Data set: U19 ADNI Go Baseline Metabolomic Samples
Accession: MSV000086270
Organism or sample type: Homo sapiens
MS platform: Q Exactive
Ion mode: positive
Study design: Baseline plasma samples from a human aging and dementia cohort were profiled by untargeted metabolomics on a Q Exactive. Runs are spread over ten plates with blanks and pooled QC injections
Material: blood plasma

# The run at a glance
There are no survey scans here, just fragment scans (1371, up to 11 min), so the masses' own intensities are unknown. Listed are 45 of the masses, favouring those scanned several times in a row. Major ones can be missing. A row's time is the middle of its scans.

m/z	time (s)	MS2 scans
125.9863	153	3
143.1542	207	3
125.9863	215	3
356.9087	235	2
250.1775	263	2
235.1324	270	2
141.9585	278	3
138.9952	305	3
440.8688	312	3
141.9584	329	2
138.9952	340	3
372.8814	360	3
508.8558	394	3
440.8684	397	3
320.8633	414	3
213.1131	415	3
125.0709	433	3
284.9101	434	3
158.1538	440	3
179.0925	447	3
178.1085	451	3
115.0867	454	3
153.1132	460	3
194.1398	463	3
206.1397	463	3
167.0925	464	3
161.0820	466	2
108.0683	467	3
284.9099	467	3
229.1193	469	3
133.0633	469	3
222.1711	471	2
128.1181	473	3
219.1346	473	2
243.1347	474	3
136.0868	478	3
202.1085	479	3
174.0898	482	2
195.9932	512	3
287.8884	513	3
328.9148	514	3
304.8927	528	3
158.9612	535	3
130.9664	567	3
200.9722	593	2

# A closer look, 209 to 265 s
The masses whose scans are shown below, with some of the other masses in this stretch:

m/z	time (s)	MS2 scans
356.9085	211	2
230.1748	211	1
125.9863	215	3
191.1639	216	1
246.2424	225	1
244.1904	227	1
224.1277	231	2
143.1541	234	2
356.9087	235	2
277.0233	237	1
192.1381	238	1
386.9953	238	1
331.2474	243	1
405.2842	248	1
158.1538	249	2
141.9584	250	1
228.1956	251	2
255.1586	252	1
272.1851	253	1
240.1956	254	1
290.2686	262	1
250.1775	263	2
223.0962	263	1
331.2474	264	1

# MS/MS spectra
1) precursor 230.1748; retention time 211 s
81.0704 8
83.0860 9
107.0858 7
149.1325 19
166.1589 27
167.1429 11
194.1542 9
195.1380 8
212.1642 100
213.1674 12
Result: Assigned ions: 212.1642 C12H22NO2+, 166.1589 C11H20N+. C12H24NO3+; most likely C12H23NO3 as [M+H]+. No structure assigned. Likely class: Fatty Acyls.
Chance of each structure for C12H23NO3 [M+H]+: 12-amino-12-oxododecanoic acid, NC(=O)CCCCCCCCCCC(=O)O (in silico): 0.21; other: 0.79

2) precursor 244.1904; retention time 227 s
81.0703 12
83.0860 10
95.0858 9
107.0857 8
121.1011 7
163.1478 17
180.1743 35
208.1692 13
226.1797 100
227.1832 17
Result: Assigned ions: 226.1797 C13H24NO2+, 180.1743 C12H22N+. C13H26NO3+; most likely C13H25NO3 as [M+H]+. No structure assigned. Likely class: Fatty Acyls.
Chance of each structure for C13H25NO3 [M+H]+: 13-amino-13-oxotridecanoic acid, NC(=O)CCCCCCCCCCCC(=O)O (in silico): 0.21; other: 0.79

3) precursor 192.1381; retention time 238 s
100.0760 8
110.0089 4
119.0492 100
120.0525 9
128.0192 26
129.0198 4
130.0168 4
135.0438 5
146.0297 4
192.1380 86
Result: Assigned ions: 119.0492 C8H7O+, 100.0760 C5H10NO+. Composition C12H18NO+; not identified further. Likely class: Benzene and substituted derivatives.

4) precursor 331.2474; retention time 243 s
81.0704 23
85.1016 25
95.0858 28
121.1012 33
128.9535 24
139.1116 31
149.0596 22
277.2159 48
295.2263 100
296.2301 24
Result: Fragments: 295.2263 C18H31O3+, 277.2159 C18H29O2+, 121.1012 C9H13+. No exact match. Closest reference: FA 18:1;O2 ([M+H]+ 315.2530), shifted by +15.9949 (+O). Likely C18H34O5, observed as [M+H]+. Reads as an extra oxygen (hydroxylated or oxidized form). The link is tentative.

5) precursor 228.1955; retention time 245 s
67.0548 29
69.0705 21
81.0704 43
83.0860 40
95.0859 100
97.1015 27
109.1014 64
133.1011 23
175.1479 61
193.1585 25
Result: Composition C13H26NO2+; not identified further. Likely class: Fatty Acyls.

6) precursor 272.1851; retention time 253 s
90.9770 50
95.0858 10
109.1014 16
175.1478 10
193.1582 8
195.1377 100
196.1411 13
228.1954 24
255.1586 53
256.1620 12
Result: Assigned product ions: 255.1586 C14H23O4+, 228.1954 C13H26NO2+, 195.1377 C12H19O2+, 109.1014 C8H13+. Composition C14H26NO4+; not identified further.

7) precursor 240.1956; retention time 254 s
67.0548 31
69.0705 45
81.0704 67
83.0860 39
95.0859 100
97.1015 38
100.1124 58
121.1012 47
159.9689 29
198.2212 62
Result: Fragments: 95.0859 C7H11+, 81.0704 C6H9+. Composition C14H26NO2+; not identified further.

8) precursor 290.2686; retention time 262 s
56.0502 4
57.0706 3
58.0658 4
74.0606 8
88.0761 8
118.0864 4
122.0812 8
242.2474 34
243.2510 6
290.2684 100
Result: C16H36NO3+; most likely C16H35NO3 as [M+H]+. No structure assigned. Likely class: Organonitrogen compounds.
Chance of each structure for C16H35NO3 [M+H]+: N,N-bis(2-hydroxyethyl)dodecan-1-amine oxide, CCCCCCCCCCCC[N+]([O-])(CCO)CCO: 0.49; other: 0.51

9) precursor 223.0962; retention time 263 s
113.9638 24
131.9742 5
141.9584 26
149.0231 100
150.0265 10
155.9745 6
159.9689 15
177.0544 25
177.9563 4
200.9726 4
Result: Peaks explained: 177.0544 C10H9O3+, 149.0231 C8H5O3+. [M+H]+ of C12H14O4: Diethyl phthalate, CCOC(=O)c1ccccc1C(=O)OCC. Likely class: Benzene and substituted derivatives.
Chance of each structure for C12H14O4 [M+H]+: Diethyl phthalate, CCOC(=O)c1ccccc1C(=O)OCC: 0.95; other: 0.05

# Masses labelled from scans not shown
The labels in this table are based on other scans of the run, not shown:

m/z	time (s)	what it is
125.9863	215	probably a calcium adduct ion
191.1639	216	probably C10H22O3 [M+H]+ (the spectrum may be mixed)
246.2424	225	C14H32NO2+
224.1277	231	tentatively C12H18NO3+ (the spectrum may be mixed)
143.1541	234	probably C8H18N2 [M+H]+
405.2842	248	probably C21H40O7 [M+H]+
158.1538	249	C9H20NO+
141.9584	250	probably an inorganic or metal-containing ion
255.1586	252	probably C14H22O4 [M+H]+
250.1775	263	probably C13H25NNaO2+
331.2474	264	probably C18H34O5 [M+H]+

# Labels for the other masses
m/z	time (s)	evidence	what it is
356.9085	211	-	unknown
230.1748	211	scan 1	probably C12H23NO3 [M+H]+
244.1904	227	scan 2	probably C13H25NO3 [M+H]+
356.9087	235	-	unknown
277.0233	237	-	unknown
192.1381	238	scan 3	C12H18NO+
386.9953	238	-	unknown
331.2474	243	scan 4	probably C18H34O5 [M+H]+
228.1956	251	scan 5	C13H26NO2+
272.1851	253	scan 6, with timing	probably [M+NH4]+ of the molecule that gives 255.1586 (C14H22O4)
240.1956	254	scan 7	C14H26NO2+
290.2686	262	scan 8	probably C16H35NO3 [M+H]+
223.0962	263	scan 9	Diethyl phthalate, C12H14O4 [M+H]+, usually a lab contaminant

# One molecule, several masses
- At 252 s, 2 masses probably come from one molecule, C14H22O4: 255.1586 [M+H]+ and 272.1851 [M+NH4]+.